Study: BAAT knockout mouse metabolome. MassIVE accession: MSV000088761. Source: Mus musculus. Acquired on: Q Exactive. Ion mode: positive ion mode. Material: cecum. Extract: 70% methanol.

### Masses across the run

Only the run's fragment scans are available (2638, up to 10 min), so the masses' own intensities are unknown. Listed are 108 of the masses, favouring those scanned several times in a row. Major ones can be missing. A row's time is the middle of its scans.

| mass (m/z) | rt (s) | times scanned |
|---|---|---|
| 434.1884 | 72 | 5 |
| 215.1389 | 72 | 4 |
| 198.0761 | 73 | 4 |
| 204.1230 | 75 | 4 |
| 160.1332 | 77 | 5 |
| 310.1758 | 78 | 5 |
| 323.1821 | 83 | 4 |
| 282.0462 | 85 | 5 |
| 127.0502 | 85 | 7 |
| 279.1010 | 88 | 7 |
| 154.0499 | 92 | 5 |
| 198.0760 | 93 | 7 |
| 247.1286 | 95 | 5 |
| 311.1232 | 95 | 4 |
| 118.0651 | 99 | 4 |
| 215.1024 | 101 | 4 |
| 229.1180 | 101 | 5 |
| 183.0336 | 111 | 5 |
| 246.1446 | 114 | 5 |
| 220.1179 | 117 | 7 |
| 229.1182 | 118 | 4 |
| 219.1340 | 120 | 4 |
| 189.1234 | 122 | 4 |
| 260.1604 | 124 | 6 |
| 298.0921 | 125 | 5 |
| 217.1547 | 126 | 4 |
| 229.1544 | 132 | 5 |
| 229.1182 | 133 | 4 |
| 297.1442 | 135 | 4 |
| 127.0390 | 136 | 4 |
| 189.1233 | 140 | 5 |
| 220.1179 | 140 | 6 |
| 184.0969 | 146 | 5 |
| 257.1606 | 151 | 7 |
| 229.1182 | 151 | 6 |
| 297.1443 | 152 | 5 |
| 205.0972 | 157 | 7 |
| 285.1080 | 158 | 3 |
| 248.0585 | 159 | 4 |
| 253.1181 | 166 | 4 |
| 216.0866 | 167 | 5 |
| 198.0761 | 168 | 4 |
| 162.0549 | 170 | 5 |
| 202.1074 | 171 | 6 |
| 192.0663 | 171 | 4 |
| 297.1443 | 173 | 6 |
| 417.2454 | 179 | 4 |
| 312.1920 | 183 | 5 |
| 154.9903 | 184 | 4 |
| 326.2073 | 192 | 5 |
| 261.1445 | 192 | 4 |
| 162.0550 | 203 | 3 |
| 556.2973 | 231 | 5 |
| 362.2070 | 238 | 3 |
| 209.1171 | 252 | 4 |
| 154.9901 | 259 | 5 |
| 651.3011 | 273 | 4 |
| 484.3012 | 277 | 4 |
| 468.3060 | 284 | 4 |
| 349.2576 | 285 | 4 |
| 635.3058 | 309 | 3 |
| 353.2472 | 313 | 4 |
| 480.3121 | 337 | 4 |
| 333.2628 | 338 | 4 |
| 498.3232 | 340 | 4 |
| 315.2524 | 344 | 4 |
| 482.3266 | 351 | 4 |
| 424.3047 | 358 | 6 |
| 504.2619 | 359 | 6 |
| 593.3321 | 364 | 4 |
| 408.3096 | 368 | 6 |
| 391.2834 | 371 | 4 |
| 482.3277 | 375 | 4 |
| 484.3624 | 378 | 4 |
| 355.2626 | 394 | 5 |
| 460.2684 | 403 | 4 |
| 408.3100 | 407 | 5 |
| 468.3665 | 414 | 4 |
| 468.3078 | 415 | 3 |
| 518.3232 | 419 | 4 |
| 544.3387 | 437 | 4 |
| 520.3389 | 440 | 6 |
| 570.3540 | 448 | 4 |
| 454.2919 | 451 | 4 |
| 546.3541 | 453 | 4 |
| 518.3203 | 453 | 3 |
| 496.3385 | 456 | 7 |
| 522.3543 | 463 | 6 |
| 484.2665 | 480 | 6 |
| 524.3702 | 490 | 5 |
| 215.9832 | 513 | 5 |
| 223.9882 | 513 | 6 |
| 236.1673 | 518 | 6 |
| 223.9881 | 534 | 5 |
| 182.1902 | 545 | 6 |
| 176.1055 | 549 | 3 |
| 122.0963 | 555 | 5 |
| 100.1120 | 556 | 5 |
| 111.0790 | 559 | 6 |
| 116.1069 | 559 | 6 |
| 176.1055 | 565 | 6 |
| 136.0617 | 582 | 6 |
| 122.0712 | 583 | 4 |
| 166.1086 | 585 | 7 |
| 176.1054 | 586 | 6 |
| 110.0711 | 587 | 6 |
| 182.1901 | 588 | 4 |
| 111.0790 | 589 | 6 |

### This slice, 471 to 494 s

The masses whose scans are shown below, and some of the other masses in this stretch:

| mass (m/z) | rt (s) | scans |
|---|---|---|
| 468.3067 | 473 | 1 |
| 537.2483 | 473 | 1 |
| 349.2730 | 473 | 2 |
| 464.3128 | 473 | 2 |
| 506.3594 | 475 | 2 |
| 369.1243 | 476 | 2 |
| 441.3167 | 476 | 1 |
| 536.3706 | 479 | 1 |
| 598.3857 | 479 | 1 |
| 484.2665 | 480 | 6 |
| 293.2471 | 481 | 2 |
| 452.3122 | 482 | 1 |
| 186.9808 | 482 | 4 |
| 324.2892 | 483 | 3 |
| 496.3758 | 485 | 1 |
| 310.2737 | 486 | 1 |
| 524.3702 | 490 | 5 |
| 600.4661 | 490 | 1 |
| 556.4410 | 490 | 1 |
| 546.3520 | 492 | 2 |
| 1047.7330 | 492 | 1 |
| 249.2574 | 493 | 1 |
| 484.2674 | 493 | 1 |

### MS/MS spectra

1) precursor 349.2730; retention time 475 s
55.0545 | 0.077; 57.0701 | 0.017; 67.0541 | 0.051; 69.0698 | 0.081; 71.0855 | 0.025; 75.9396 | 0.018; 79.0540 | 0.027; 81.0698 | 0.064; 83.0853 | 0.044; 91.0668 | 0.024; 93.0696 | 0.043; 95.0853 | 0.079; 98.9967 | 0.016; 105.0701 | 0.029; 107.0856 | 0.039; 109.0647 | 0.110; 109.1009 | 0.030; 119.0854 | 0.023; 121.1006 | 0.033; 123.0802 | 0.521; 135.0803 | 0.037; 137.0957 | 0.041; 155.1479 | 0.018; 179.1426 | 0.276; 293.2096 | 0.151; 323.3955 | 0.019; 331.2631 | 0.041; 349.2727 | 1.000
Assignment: Tentatively 12,15-Epoxy-13,14-dimethyleicosa-10,12,14-trienoic acid, CCCCCc1oc(C=CCCCCCCCCC(=O)O)c(C)c1C or a related isomer (C22H36O3, [M+H]+). Likely class: Fatty Acyls.
Peak assignments:
  55.0545 C4H7+
  67.0541 C5H7+
  69.0698 C5H9+
  71.0855 C5H11+
  79.0540 C6H7+
  81.0698 C6H9+
  83.0853 C6H11+
  93.0696 C7H9+
  95.0853 C7H11+
  105.0701 C8H9+
  107.0856 C8H11+
  109.0647 C7H9O+
  109.1009 C8H13+
  119.0854 C9H11+
  121.1006 C9H13+
  123.0802 C8H11O+
  135.0803 C9H11O+
  137.0957 C9H13O+
  179.1426 C12H19O+
  293.2096 C18H29O3+ (C4H8 lost)
  331.2631 C22H35O2+ (H2O lost)
  349.2727 C22H37O3+ precursor

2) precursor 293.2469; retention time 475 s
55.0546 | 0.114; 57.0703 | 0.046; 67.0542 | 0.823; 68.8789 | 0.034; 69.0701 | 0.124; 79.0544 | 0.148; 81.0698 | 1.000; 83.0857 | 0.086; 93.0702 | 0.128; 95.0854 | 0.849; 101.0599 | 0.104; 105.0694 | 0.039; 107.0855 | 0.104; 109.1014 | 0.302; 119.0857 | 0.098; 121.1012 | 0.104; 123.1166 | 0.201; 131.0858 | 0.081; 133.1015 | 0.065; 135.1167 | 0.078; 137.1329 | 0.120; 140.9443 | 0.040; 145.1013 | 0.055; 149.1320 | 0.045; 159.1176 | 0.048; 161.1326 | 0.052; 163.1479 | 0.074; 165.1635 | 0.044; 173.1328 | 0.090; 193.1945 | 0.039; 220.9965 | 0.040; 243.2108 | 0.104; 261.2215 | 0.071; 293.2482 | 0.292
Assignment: Tentatively the lipid FA 18:3 methyl ester (C19H32O2, [M+H]+).
Peak assignments:
  55.0546 C4H7+
  57.0703 C4H9+
  67.0542 C5H7+
  69.0701 C5H9+
  79.0544 C6H7+
  81.0698 C6H9+
  83.0857 C6H11+
  93.0702 C7H9+
  95.0854 C7H11+
  101.0599 C5H9O2+
  107.0855 C8H11+
  109.1014 C8H13+
  119.0857 C9H11+
  121.1012 C9H13+
  123.1166 C9H15+
  131.0858 C10H11+
  133.1015 C10H13+
  135.1167 C10H15+
  137.1329 C10H17+
  145.1013 C11H13+
  149.1320 C11H17+
  159.1176 C12H15+
  161.1326 C12H17+
  163.1479 C12H19+
  165.1635 C12H21+
  243.2108 C18H27+
  261.2215 C18H29O+ (CH4O lost)
  293.2482 C19H33O2+ precursor

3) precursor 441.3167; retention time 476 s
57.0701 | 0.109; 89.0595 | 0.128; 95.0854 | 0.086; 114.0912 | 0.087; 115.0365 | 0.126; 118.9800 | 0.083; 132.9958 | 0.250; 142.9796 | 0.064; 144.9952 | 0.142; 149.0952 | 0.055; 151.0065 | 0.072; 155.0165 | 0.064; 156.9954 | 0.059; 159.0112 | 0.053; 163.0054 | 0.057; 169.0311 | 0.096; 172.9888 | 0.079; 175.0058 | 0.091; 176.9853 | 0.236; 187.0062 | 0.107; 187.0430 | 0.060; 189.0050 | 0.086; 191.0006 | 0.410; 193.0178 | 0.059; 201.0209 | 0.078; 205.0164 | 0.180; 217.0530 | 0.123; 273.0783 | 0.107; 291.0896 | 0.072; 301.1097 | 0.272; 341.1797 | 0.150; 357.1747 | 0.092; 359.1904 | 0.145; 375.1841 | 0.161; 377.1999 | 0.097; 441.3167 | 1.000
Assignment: Low-mass fragments fit 114.0912 C6H12NO+, 95.0854 C7H11+, 89.0595 C4H9O2+, 57.0701 C4H9+. Possible markers: 89.0595 (polyethylene glycol unit). No formula scored well. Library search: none.

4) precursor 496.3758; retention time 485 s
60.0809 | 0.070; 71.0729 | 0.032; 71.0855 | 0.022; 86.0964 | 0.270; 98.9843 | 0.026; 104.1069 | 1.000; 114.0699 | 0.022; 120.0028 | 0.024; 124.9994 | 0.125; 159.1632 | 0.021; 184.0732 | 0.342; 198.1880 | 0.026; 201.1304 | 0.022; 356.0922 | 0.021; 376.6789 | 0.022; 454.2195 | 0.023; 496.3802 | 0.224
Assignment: Likely the lipid LPC O-17:0 (C25H54NO6P, [M+H]+).
Peak assignments:
  60.0809 C3H10N+
  86.0964 C5H12N+
  104.1069 C5H14NO+
  124.9994 C2H6O4P+
  184.0732 C5H15NO4P+
  496.3802 C25H55NO6P+ precursor

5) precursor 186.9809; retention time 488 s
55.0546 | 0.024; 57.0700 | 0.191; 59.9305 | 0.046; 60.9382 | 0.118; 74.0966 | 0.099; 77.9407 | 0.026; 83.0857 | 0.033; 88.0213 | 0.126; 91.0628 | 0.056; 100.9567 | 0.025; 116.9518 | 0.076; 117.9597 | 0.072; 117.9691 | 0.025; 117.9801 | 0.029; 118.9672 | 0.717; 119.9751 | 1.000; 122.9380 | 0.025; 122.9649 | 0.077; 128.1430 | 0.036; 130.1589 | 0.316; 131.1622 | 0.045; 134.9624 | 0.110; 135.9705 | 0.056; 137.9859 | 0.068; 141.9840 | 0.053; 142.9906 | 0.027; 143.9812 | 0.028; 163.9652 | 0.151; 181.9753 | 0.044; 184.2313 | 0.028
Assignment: Reads as inorganic or metal-containing ion.

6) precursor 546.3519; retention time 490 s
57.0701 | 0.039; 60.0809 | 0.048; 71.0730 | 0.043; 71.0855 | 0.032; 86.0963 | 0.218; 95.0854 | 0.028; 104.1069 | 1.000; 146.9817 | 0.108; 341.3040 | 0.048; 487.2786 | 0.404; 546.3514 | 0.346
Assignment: Ion C26H54NNaO7P+, likely [M+Na]+ of C26H54NO7P; structure open. Likely class: Glycerophospholipids.
Peak assignments:
  60.0809 C3H10N+
  86.0963 C5H12N+
  104.1069 C5H14NO+
  146.9817 C2H5NaO4P+
  341.3040 C21H41O3+
  487.2786 C23H45NaO7P+ (C3H9N lost)
  546.3514 C26H54NNaO7P+ precursor

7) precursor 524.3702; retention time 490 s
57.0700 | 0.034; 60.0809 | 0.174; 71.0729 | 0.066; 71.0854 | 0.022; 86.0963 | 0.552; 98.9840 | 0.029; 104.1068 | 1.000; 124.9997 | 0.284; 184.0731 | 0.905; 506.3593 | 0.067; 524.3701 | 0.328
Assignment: Appears at about the same time as scan 6, and together they fit one molecule, C26H54NO7P, as [M+Na]+ there and [M+H]+ here. [M+H]+ of LPC 18:0, C26H54NO7P (rule-based lipid annotation).
Peak assignments:
  60.0809 C3H10N+
  86.0963 C5H12N+
  104.1068 C5H14NO+
  124.9997 C2H6O4P+
  184.0731 C5H15NO4P+
  506.3593 C26H53NO6P+ (H2O lost)
  524.3701 C26H55NO7P+ precursor

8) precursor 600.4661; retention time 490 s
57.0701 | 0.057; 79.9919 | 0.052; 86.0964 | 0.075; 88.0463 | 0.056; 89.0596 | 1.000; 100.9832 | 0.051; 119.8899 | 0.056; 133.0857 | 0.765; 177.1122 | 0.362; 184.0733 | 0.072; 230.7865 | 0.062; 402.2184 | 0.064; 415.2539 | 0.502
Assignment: [M+NH4]+ of C30H62O10; probably Polidocanol, CCCCCCCCCCCCOCCOCCOCCOCCOCCOCCOCCOCCOCCO or a near isomer. Likely class: Organooxygen compounds.
Peak assignments:
  57.0701 C4H9+
  89.0596 C4H9O2+
  133.0857 C6H13O3+
  177.1122 C8H17O4+
  415.2539 C18H39O10+

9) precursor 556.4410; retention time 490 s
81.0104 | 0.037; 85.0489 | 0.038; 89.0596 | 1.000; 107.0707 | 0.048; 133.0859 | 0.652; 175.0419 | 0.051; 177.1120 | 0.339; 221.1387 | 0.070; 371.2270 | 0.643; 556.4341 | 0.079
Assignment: [M+NH4]+ of C28H58O9; probably Octaethylene glycol monododecyl ether, CCCCCCCCCCCCOCCOCCOCCOCCOCCOCCOCCOCCO or a near isomer. Likely class: Organooxygen compounds.
Peak assignments:
  89.0596 C4H9O2+
  107.0707 C4H11O3+
  133.0859 C6H13O3+
  177.1120 C8H17O4+
  221.1387 C10H21O5+
  371.2270 C16H35O9+

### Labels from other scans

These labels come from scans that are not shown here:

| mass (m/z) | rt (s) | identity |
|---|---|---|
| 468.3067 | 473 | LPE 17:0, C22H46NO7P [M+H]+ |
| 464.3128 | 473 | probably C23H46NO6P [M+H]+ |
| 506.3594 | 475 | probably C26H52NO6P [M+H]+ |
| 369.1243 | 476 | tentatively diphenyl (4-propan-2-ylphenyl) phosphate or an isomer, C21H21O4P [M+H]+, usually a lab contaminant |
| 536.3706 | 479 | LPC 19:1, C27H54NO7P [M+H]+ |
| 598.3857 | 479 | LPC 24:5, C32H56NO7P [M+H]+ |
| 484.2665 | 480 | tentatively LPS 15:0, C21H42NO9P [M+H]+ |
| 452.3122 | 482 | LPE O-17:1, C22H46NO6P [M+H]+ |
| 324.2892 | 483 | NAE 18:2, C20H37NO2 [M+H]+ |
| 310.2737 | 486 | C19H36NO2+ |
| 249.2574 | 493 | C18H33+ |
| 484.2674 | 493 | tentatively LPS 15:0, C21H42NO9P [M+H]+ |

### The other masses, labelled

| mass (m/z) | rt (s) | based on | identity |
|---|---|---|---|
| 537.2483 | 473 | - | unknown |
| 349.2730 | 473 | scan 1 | tentatively 12,15-Epoxy-13,14-dimethyleicosa-10,12,14-trienoic acid or an isomer, C22H36O3 [M+H]+ |
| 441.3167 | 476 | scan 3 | unknown |
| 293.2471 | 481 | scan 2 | tentatively FA 18:3 methyl ester, C19H32O2 [M+H]+ |
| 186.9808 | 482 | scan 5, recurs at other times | probably an inorganic or metal-containing ion (perhaps background, or a peak's tail) |
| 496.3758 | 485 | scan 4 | likely LPC O-17:0, C25H54NO6P [M+H]+ |
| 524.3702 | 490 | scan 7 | LPC 18:0, C26H54NO7P [M+H]+ |
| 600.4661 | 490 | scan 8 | likely Polidocanol or an isomer, C30H62O10 [M+NH4]+, usually a lab contaminant |
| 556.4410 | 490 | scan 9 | likely Octaethylene glycol monododecyl ether or an isomer, C28H58O9 [M+NH4]+, usually a lab contaminant |
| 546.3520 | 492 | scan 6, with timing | probably [M+Na]+ of the molecule that gives 524.3702 (LPC 18:0) |
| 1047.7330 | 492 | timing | probably [2M+H]+ of the molecule that gives 524.3702 (LPC 18:0) |

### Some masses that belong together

- At 490 s, 3 masses probably come from one molecule, LPC 18:0 (C26H54NO7P): 524.3702 [M+H]+, 546.3520 [M+Na]+ and 1047.7330 [2M+H]+.